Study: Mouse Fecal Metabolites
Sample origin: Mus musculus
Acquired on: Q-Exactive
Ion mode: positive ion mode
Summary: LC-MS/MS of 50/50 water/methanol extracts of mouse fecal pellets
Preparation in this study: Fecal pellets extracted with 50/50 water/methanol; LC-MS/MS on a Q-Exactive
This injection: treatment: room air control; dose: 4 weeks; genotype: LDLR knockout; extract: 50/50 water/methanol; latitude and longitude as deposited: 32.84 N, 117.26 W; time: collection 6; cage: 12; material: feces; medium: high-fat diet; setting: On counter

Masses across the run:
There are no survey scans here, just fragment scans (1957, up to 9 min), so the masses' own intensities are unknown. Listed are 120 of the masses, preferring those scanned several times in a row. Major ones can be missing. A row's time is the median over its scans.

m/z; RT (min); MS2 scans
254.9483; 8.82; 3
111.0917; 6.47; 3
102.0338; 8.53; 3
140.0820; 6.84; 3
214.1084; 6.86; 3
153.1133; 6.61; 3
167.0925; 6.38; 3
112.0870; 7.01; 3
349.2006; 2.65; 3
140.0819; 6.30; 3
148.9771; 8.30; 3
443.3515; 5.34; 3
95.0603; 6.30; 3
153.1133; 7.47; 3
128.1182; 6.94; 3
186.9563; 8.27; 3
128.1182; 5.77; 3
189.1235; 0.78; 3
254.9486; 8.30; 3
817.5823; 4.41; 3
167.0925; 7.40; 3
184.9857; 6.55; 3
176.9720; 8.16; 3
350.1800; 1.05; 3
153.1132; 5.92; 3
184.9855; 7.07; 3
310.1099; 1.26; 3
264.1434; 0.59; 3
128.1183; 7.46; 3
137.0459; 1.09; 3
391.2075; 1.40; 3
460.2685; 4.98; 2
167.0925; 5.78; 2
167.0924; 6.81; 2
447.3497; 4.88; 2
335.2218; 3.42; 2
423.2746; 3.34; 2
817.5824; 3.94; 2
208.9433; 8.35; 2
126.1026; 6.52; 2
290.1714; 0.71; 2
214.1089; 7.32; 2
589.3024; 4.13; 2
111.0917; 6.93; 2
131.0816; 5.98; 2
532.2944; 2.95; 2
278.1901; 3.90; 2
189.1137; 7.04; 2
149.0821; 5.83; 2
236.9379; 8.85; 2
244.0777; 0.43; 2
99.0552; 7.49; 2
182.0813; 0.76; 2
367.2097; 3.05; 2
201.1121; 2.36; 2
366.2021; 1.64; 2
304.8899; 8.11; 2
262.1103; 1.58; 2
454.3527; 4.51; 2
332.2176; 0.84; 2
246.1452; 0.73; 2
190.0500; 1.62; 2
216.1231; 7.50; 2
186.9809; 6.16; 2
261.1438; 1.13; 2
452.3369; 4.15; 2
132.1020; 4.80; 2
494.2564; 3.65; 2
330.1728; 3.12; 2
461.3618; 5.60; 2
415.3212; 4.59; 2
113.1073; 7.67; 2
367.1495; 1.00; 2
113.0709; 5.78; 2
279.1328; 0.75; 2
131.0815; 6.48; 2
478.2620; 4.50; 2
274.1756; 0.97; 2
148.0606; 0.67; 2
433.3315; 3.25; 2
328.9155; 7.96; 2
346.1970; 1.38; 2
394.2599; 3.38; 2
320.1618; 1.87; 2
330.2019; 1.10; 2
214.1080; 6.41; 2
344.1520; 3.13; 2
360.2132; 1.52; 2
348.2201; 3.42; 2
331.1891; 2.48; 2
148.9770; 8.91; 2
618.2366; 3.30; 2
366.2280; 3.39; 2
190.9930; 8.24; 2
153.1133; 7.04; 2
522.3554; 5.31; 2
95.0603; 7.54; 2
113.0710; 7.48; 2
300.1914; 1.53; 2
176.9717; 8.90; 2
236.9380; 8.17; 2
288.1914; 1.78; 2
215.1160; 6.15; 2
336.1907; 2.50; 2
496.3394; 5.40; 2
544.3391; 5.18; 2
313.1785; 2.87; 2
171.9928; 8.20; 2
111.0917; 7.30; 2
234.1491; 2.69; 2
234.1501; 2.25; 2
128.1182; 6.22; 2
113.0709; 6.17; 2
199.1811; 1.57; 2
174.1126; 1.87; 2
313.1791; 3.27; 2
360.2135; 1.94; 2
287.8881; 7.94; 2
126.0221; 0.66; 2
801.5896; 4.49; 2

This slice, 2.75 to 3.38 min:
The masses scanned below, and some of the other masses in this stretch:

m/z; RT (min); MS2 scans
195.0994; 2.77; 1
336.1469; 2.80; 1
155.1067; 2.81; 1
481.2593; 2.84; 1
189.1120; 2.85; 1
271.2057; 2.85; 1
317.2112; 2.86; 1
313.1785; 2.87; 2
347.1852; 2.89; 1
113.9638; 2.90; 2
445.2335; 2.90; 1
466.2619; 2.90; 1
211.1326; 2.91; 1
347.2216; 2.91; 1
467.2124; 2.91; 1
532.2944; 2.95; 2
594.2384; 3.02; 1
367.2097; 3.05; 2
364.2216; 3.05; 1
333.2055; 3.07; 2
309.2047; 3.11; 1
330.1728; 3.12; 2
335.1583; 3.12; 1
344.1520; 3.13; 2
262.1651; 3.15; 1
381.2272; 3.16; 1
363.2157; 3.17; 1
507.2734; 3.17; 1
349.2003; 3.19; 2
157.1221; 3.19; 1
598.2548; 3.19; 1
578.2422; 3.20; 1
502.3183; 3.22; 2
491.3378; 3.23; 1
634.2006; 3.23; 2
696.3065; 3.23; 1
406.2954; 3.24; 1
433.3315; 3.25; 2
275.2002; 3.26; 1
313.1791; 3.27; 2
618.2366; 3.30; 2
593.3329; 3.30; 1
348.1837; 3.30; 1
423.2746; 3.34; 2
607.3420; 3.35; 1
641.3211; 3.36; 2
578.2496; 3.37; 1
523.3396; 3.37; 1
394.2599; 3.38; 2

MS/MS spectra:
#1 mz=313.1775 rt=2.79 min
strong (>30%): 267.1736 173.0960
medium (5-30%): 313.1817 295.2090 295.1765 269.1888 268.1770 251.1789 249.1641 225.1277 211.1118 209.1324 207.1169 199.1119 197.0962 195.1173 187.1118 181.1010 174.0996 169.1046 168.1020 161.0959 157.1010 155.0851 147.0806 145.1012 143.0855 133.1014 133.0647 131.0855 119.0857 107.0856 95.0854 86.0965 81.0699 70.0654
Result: Losses from the precursor: CH2O2 to 267.1736. Low-mass fragments fit 157.1010 C12H13+, 155.0851 C12H11+, 145.1012 C11H13+, 143.0855 C11H11+, 133.1014 C10H13+, 131.0855 C10H11+, 119.0857 C9H11+, 107.0856 C8H11+, 95.0854 C7H11+, 86.0965 C5H12N+, 81.0699 C6H9+, 70.0654 C4H8N+.

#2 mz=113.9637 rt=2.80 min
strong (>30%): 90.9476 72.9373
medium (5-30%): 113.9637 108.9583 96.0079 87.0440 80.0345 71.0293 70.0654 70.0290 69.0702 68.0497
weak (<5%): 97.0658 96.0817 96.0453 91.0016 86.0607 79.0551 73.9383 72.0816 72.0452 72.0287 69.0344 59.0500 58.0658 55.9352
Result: Reads as iron adduct ion (FeC2H4NO+). Estimated probability 0.97.

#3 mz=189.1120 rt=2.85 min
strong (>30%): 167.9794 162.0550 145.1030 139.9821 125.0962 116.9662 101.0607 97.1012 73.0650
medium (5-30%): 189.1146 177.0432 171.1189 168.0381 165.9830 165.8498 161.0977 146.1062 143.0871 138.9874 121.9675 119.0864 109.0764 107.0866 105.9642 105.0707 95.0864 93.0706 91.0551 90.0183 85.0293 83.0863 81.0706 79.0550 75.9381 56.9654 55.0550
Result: Likely formula C9H16O4 ([M+H]+, ion C9H17O4+). Estimated probability 0.83. Likely class: Fatty Acyls.
Peaks:
m/z 55.0550 C4H7+
m/z 73.0650 C4H9O+
m/z 79.0550 C6H7+
m/z 81.0706 C6H9+
m/z 83.0863 C6H11+
m/z 85.0293 C4H5O2+
m/z 91.0551 C7H7+
m/z 93.0706 C7H9+
m/z 95.0864 C7H11+
m/z 97.1012 C7H13+
m/z 101.0607 C5H9O2+
m/z 105.0707 C8H9+
m/z 107.0866 C8H11+
m/z 125.0962 C8H13O+
Chance of each structure for C9H16O4 [M+H]+:
Azelaic acid, O=C(O)CCCCCCCC(=O)O 22%
not listed 78%

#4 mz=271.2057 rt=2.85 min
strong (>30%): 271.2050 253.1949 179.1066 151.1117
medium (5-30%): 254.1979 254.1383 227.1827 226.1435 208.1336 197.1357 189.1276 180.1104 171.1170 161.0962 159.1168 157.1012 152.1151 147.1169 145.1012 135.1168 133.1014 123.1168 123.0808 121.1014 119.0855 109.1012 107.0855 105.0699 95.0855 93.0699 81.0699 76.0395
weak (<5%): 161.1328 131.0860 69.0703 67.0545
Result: Composition C19H27O+; not identified further. Estimated probability 1.00. Likely class: Steroids and steroid derivatives.
Peaks:
m/z 67.0545 C5H7+
m/z 69.0703 C5H9+
m/z 81.0699 C6H9+
m/z 93.0699 C7H9+
m/z 95.0855 C7H11+
m/z 105.0699 C8H9+
m/z 107.0855 C8H11+
m/z 109.1012 C8H13+
m/z 119.0855 C9H11+
m/z 121.1014 C9H13+
m/z 123.0808 C8H11O+
m/z 123.1168 C9H15+
m/z 131.0860 C10H11+
m/z 133.1014 C10H13+
m/z 135.1168 C10H15+
m/z 145.1012 C11H13+
m/z 147.1169 C11H15+
m/z 151.1117 C10H15O+
m/z 157.1012 C12H13+
m/z 159.1168 C12H15+
m/z 161.0962 C11H13O+
m/z 161.1328 C12H17+
m/z 171.1170 C13H15+
m/z 189.1276 C13H17O+
m/z 253.1949 C19H25+
m/z 271.2050 precursor

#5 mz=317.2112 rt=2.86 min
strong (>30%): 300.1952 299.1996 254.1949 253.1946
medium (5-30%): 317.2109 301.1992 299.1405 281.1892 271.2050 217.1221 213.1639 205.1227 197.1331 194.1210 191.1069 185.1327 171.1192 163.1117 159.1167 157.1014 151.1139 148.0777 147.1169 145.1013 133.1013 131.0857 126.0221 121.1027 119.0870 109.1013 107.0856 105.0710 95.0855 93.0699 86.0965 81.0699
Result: Losses from the precursor: H2O to 299.1996, CH2O2 to 271.2050, CH2O2 + H2O to 253.1946. Low-mass fragments fit 159.1167 C12H15+, 157.1014 C12H13+, 147.1169 C11H15+, 145.1013 C11H13+, 133.1013 C10H13+, 131.0857 C10H11+, 109.1013 C8H13+, 107.0856 C8H11+, 105.0710 C8H9+, 95.0855 C7H11+, 93.0699 C7H9+, 86.0965 C5H12N+, 81.0699 C6H9+.

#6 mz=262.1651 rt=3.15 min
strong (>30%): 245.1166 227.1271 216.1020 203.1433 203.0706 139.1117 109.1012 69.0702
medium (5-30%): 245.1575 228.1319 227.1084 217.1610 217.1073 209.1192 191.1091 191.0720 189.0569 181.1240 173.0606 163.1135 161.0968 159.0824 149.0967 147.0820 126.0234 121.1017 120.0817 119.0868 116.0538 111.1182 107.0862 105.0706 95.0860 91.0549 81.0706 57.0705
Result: Composition C12H24NO5+; not identified further. A better scan would help confirm this. Much of the strong signal is not assigned to this ion.

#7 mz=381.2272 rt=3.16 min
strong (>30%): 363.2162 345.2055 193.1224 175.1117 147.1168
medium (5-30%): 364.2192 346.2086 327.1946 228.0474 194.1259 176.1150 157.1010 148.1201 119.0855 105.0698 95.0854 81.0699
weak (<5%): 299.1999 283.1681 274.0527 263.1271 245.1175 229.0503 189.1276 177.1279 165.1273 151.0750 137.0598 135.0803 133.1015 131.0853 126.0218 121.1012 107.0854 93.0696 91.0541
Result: Likely formula C21H32O6 ([M+H]+, ion C21H33O6+). Estimated probability 0.75.
Peaks:
m/z 81.0699 C6H9+
m/z 91.0541 C7H7+
m/z 95.0854 C7H11+
m/z 105.0698 C8H9+
m/z 107.0854 C8H11+
m/z 119.0855 C9H11+
m/z 147.1168 C11H15+
m/z 157.1010 C12H13+
m/z 165.1273 C11H17O+
m/z 175.1117 C12H15O+
m/z 177.1279 C12H17O+
m/z 193.1224 C12H17O2+
m/z 327.1946 C21H27O3+
m/z 345.2055 C21H29O4+
m/z 363.2162 C21H31O5+

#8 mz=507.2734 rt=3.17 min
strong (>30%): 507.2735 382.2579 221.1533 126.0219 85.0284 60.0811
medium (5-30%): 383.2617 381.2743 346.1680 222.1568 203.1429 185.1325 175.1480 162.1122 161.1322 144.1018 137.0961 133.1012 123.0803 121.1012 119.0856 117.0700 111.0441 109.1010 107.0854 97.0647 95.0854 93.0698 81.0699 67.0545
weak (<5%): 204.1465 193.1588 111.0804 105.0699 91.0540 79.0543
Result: Likely formula C23H42N2O8S ([M+H]+, ion C23H43N2O8S+). Estimated probability 0.78.
Peaks:
m/z 60.0811 C3H10N+
m/z 67.0545 C5H7+
m/z 79.0543 C6H7+
m/z 81.0699 C6H9+
m/z 85.0284 C4H5O2+
m/z 91.0540 C7H7+
m/z 93.0698 C7H9+
m/z 95.0854 C7H11+
m/z 97.0647 C6H9O+
m/z 105.0699 C8H9+
m/z 107.0854 C8H11+
m/z 109.1010 C8H13+
m/z 111.0441 C6H7O2+
m/z 111.0804 C7H11O+
m/z 117.0700 C9H9+
m/z 119.0856 C9H11+
m/z 121.1012 C9H13+
m/z 123.0803 C8H11O+
m/z 126.0219 C2H8NO3S+
m/z 133.1012 C10H13+
m/z 137.0961 C9H13O+
m/z 144.1018 C7H14NO2+
m/z 161.1322 C12H17+
m/z 162.1122 C7H16NO3+
m/z 175.1480 C13H19+
m/z 185.1325 C14H17+
m/z 193.1588 C13H21O+
m/z 203.1429 C14H19O+
m/z 221.1533 C14H21O2+
m/z 346.1680 C16H28NO5S+
m/z 381.2743 C21H37N2O4+
m/z 382.2579 C21H36NO5+
m/z 507.2735 precursor
Chance of each structure for C23H42N2O8S [M+H]+:
C[N+](C)(C)CC(CC(=O)[O-])OC(=O)CCCCCCCC=CCCCC(=O)NCCS(=O)(=O)O (in silico) 11%
not listed 89%

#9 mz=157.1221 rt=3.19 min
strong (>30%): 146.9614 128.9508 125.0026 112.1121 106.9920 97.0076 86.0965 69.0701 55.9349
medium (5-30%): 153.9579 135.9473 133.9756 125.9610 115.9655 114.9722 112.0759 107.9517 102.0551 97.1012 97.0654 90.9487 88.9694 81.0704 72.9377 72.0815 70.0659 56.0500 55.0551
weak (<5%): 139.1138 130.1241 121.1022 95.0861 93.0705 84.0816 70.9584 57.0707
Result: Losses from the precursor: C2H4O2 to 97.1012. Low-mass fragments fit 112.1121 C7H14N+, 97.1012 C7H13+, 97.0654 C6H9O+, 86.0965 C5H12N+, 81.0704 C6H9+, 69.0701 C5H9+, 55.0551 C4H7+.

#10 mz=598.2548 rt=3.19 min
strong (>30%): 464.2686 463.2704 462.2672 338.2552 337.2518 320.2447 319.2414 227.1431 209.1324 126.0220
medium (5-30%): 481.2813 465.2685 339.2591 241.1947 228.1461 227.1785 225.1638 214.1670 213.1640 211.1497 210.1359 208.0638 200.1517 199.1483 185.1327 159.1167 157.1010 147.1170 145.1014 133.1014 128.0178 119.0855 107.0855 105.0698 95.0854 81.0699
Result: Low-mass fragments fit 159.1167 C12H15+, 157.1010 C12H13+, 147.1170 C11H15+, 145.1014 C11H13+, 133.1014 C10H13+, 119.0855 C9H11+, 107.0855 C8H11+, 105.0698 C8H9+, 95.0854 C7H11+, 81.0699 C6H9+.

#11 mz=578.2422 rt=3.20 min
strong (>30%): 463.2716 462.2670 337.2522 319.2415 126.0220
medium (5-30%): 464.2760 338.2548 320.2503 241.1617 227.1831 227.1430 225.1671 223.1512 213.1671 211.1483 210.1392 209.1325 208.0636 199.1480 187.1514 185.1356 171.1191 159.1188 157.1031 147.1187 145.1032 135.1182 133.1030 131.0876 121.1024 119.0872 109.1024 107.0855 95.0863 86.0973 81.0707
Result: Tentatively 3-Sulfocholyltaurine, CC(CCC(=O)NCCS(=O)(=O)O)C1CCC2C3C(O)CC4CC(OS(=O)(=O)O)CCC4(C)C3CC(O)C12C or a related isomer (C26H45NO10S2, [M+H-H2O]+). Estimated probability 0.52. Likely class: Steroids and steroid derivatives.
Peaks:
m/z 81.0707 C6H9+
m/z 86.0973 C5H12N+
m/z 95.0863 C7H11+
m/z 107.0855 C8H11+
m/z 126.0220 C2H8NO3S+
m/z 171.1191 C10H19S+
m/z 185.1356 C11H21S+
m/z 187.1514 C11H23S+
m/z 199.1480 C15H19+
m/z 208.0636 C7H14NO4S+
m/z 209.1325 C16H17+
m/z 211.1483 C16H19+
m/z 213.1671 C13H25S+
m/z 223.1512 C14H23S+
m/z 225.1671 C14H25S+
m/z 227.1430 C16H19O+
m/z 227.1831 C14H27S+
m/z 241.1617 C14H25OS+
m/z 319.2415 C24H31+
m/z 337.2522 C24H33O+
m/z 462.2670 C22H40NO9+
Chance of each structure:
3-Sulfocholyltaurine, CC(CCC(=O)NCCS(=O)(=O)O)C1CCC2C3C(O)CC4CC(OS(=O)(=O)O)CCC4(C)C3CC(O)C12C as [M+H-H2O]+ 20%
CC(CCC(=O)NCCS(=O)(=O)O)C1CCC2C3C(OS(=O)(=O)O)CC4CC(O)CCC4(C)C3CC(O)C12C as [M+H-H2O]+ 7%
CC(CCC(=O)NCCS(=O)(=O)O)C1CCC2C3C(O)C=C4CC(OS(=O)(=O)O)CCC4(C)C3CCC12C as [M+H]+ 6%
not listed 67%

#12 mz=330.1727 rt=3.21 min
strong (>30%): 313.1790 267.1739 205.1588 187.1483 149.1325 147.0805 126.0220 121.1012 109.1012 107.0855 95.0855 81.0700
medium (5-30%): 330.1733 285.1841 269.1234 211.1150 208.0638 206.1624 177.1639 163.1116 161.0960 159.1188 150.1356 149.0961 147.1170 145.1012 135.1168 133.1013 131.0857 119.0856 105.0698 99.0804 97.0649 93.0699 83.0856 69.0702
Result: Tentative composition C16H28NO4S+. A better scan would help confirm this. Estimated probability 0.69.
Peaks:
m/z 69.0702 C5H9+
m/z 81.0700 C6H9+
m/z 83.0856 C6H11+
m/z 93.0699 C7H9+
m/z 95.0855 C7H11+
m/z 97.0649 C6H9O+
m/z 99.0804 C6H11O+
m/z 105.0698 C8H9+
m/z 107.0855 C8H11+
m/z 109.1012 C8H13+
m/z 119.0856 C9H11+
m/z 121.1012 C9H13+
m/z 126.0220 C2H8NO3S+
m/z 131.0857 C10H11+
m/z 133.1013 C10H13+
m/z 135.1168 C10H15+
m/z 145.1012 C11H13+
m/z 147.0805 C10H11O+
m/z 147.1170 C11H15+
m/z 149.0961 C10H13O+
m/z 149.1325 C11H17+
m/z 161.0960 C11H13O+
m/z 163.1116 C11H15O+
m/z 177.1639 C13H21+
m/z 187.1483 C14H19+
m/z 205.1588 C14H21O+
m/z 208.0638 C7H14NO4S+
m/z 211.1150 C12H19OS+
m/z 330.1733 precursor

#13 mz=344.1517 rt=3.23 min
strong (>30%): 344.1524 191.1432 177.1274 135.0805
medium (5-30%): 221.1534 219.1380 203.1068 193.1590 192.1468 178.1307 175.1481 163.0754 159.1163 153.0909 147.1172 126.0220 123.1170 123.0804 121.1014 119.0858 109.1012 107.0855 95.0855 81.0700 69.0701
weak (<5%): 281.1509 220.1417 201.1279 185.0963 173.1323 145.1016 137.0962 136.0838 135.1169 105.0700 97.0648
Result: Likely formula C16H25NO5S ([M+H]+, ion C16H26NO5S+). Estimated probability 0.74.
Peaks:
m/z 69.0701 C5H9+
m/z 81.0700 C6H9+
m/z 95.0855 C7H11+
m/z 97.0648 C6H9O+
m/z 105.0700 C8H9+
m/z 107.0855 C8H11+
m/z 109.1012 C8H13+
m/z 119.0858 C9H11+
m/z 121.1014 C9H13+
m/z 123.0804 C8H11O+
m/z 123.1170 C9H15+
m/z 126.0220 C2H8NO3S+
m/z 135.0805 C9H11O+
m/z 135.1169 C10H15+
m/z 137.0962 C9H13O+
m/z 145.1016 C11H13+
m/z 147.1172 C11H15+
m/z 153.0909 C9H13O2+
m/z 159.1163 C12H15+
m/z 163.0754 C10H11O2+
m/z 173.1323 C13H17+
m/z 175.1481 C13H19+
m/z 177.1274 C12H17O+
m/z 185.0963 C13H13O+
m/z 191.1432 C13H19O+
m/z 193.1590 C13H21O+
m/z 201.1279 C14H17O+
m/z 203.1068 C13H15O2+
m/z 219.1380 C14H19O2+
m/z 221.1534 C14H21O2+
m/z 344.1524 precursor

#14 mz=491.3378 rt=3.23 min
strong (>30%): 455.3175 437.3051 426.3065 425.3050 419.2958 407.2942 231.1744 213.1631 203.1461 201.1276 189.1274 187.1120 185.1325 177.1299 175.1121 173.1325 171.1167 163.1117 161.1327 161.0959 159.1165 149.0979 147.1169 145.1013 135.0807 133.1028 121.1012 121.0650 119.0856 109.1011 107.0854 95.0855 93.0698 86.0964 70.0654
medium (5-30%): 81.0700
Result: Losses from the precursor: 2 H2O to 455.3175, 3 H2O to 437.3051. Low-mass fragments fit 173.1325 C13H17+, 171.1167 C13H15+, 161.1327 C12H17+, 159.1165 C12H15+, 147.1169 C11H15+, 145.1013 C11H13+, 121.1012 C9H13+, 119.0856 C9H11+, 109.1011 C8H13+, 107.0854 C8H11+, 95.0855 C7H11+, 93.0698 C7H9+, 86.0964 C5H12N+, 81.0700 C6H9+, 70.0654 C4H8N+.

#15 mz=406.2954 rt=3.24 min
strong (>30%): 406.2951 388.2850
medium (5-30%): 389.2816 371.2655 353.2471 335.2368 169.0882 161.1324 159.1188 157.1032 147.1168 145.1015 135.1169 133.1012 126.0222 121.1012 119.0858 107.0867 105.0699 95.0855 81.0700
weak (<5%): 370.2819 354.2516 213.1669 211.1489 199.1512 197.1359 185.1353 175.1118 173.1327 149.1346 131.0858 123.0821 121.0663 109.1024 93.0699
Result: Composition C24H40NO4+; not identified further. Estimated probability 0.96. Likely class: Steroids and steroid derivatives. A better scan would help confirm this.
Peaks:
m/z 81.0700 C6H9+
m/z 93.0699 C7H9+
m/z 95.0855 C7H11+
m/z 105.0699 C8H9+
m/z 107.0867 C8H11+
m/z 119.0858 C9H11+
m/z 121.1012 C9H13+
m/z 131.0858 C10H11+
m/z 133.1012 C10H13+
m/z 135.1169 C10H15+
m/z 145.1015 C11H13+
m/z 147.1168 C11H15+
m/z 161.1324 C12H17+
m/z 169.0882 C12H11N+•
m/z 173.1327 C13H17+
m/z 175.1118 C12H15O+
m/z 211.1489 C16H19+
m/z 335.2368 C24H31O+
m/z 353.2471 C24H33O2+
m/z 388.2850 C24H38NO3+
m/z 406.2951 precursor
Chance of each structure for C24H36O4 [M+NH4]+:
3,6-Diketocholanic acid, CC(CCC(=O)O)C1CCC2C3CC(=O)C4CC(=O)CCC4(C)C3CCC12C 8%
3,7-Diketocholanic acid, CC(CCC(=O)O)C1CCC2C3C(=O)CC4CC(=O)CCC4(C)C3CCC12C 4%
CC(CCC(=O)O)C1CCC2C3CCC4CC(=O)C(=O)CC4(C)C3CCC12C 3%
not listed 85%

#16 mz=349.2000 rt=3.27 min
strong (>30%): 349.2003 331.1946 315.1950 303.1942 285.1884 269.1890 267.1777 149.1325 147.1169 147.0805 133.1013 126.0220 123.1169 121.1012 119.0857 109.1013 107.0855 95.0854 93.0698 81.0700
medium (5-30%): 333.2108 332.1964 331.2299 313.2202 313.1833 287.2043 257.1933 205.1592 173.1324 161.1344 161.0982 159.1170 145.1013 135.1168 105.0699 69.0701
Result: Tentative composition C20H29O5+. Estimated probability 0.78.
Peaks:
m/z 69.0701 C5H9+
m/z 81.0700 C6H9+
m/z 93.0698 C7H9+
m/z 95.0854 C7H11+
m/z 105.0699 C8H9+
m/z 107.0855 C8H11+
m/z 109.1013 C8H13+
m/z 119.0857 C9H11+
m/z 121.1012 C9H13+
m/z 123.1169 C9H15+
m/z 133.1013 C10H13+
m/z 135.1168 C10H15+
m/z 145.1013 C11H13+
m/z 147.0805 C10H11O+
m/z 147.1169 C11H15+
m/z 149.1325 C11H17+
m/z 159.1170 C12H15+
m/z 173.1324 C13H17+
m/z 205.1592 C14H21O+
m/z 269.1890 C19H25O+
m/z 303.1942 C19H27O3+
m/z 349.2003 precursor

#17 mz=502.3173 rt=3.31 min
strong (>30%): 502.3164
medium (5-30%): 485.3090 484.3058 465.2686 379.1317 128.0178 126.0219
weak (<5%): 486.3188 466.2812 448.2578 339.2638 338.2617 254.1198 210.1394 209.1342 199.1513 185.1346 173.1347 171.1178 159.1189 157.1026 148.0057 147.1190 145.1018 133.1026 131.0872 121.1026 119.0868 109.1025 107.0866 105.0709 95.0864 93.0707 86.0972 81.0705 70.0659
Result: Tentative composition C29H44NO6+. A better scan would help confirm this.

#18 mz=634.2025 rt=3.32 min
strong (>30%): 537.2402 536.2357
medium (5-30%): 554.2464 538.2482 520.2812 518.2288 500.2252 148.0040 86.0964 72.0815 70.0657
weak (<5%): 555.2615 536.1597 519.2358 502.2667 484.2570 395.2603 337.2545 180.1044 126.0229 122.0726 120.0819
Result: Losses from the precursor: SO3 to 554.2464. Low-mass fragments fit 86.0964 C5H12N+, 72.0815 C4H10N+, 70.0657 C4H8N+.

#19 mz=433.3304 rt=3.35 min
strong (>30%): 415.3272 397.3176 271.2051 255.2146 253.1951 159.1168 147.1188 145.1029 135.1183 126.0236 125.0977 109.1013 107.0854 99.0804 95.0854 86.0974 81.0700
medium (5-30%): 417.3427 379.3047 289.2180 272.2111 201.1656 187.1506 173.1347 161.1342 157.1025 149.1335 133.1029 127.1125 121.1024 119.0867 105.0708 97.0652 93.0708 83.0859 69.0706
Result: Low-mass fragments fit 159.1168 C12H15+, 149.1335 C11H17+, 127.1125 C8H15O+, 109.1013 C8H13+, 107.0854 C8H11+, 105.0708 C8H9+, 97.0652 C6H9O+, 95.0854 C7H11+, 93.0708 C7H9+, 86.0974 C5H12N+, 83.0859 C6H11+, 81.0700 C6H9+, 69.0706 C5H9+.

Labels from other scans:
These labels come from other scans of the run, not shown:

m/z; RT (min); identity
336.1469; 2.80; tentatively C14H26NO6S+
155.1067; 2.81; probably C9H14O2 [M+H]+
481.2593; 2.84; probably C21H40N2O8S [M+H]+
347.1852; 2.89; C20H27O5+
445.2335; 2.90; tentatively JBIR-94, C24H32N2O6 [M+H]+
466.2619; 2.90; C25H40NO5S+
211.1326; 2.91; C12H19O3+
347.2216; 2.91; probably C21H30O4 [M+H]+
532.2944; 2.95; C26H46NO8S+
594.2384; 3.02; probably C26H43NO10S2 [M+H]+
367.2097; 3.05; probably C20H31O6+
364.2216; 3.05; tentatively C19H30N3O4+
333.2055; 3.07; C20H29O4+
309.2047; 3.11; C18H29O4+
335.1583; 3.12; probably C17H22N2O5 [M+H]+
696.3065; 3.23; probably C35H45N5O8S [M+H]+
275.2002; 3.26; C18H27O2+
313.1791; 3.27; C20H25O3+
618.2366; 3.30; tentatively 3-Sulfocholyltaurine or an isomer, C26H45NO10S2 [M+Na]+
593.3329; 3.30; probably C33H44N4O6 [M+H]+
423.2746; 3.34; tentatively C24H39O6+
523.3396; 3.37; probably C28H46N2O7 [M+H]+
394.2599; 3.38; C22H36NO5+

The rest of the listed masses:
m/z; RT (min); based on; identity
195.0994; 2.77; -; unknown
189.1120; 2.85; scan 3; probably C9H16O4 [M+H]+
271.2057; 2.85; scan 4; C19H27O+
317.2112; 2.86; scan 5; unknown
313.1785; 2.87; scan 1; unknown
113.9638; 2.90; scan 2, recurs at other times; probably an iron adduct ion (perhaps background, or a peak's tail)
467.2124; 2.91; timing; probably [M+Na]+ of the molecule that gives 445.2335 (tentatively JBIR-94)
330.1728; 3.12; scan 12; tentatively C16H28NO4S+
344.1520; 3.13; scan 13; probably C16H25NO5S [M+H]+
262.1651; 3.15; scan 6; probably C12H24NO5+ (the spectrum may be mixed)
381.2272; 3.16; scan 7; probably C21H32O6 [M+H]+
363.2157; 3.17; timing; probably [M+H-H2O]+ of the molecule that gives 381.2272 (C21H32O6)
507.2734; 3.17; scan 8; probably C23H42N2O8S [M+H]+
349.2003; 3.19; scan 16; tentatively C20H29O5+
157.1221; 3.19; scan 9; unknown
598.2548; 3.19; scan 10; unknown
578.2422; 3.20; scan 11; tentatively 3-Sulfocholyltaurine or an isomer, C26H45NO10S2 [M+H-H2O]+
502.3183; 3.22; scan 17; tentatively C29H44NO6+
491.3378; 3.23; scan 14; unknown
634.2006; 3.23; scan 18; unknown
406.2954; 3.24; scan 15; probably C24H40NO4+
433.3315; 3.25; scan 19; unknown
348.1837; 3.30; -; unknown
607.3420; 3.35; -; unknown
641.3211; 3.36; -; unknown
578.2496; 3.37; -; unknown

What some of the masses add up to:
- At 2.90 min, 2 masses probably come from one molecule, tentatively JBIR-94 (C24H32N2O6): 445.2335 [M+H]+ and 467.2124 [M+Na]+.
- At 3.16 min, 2 masses probably come from one molecule, C21H32O6: 381.2272 [M+H]+ and 363.2157 [M+H-H2O]+.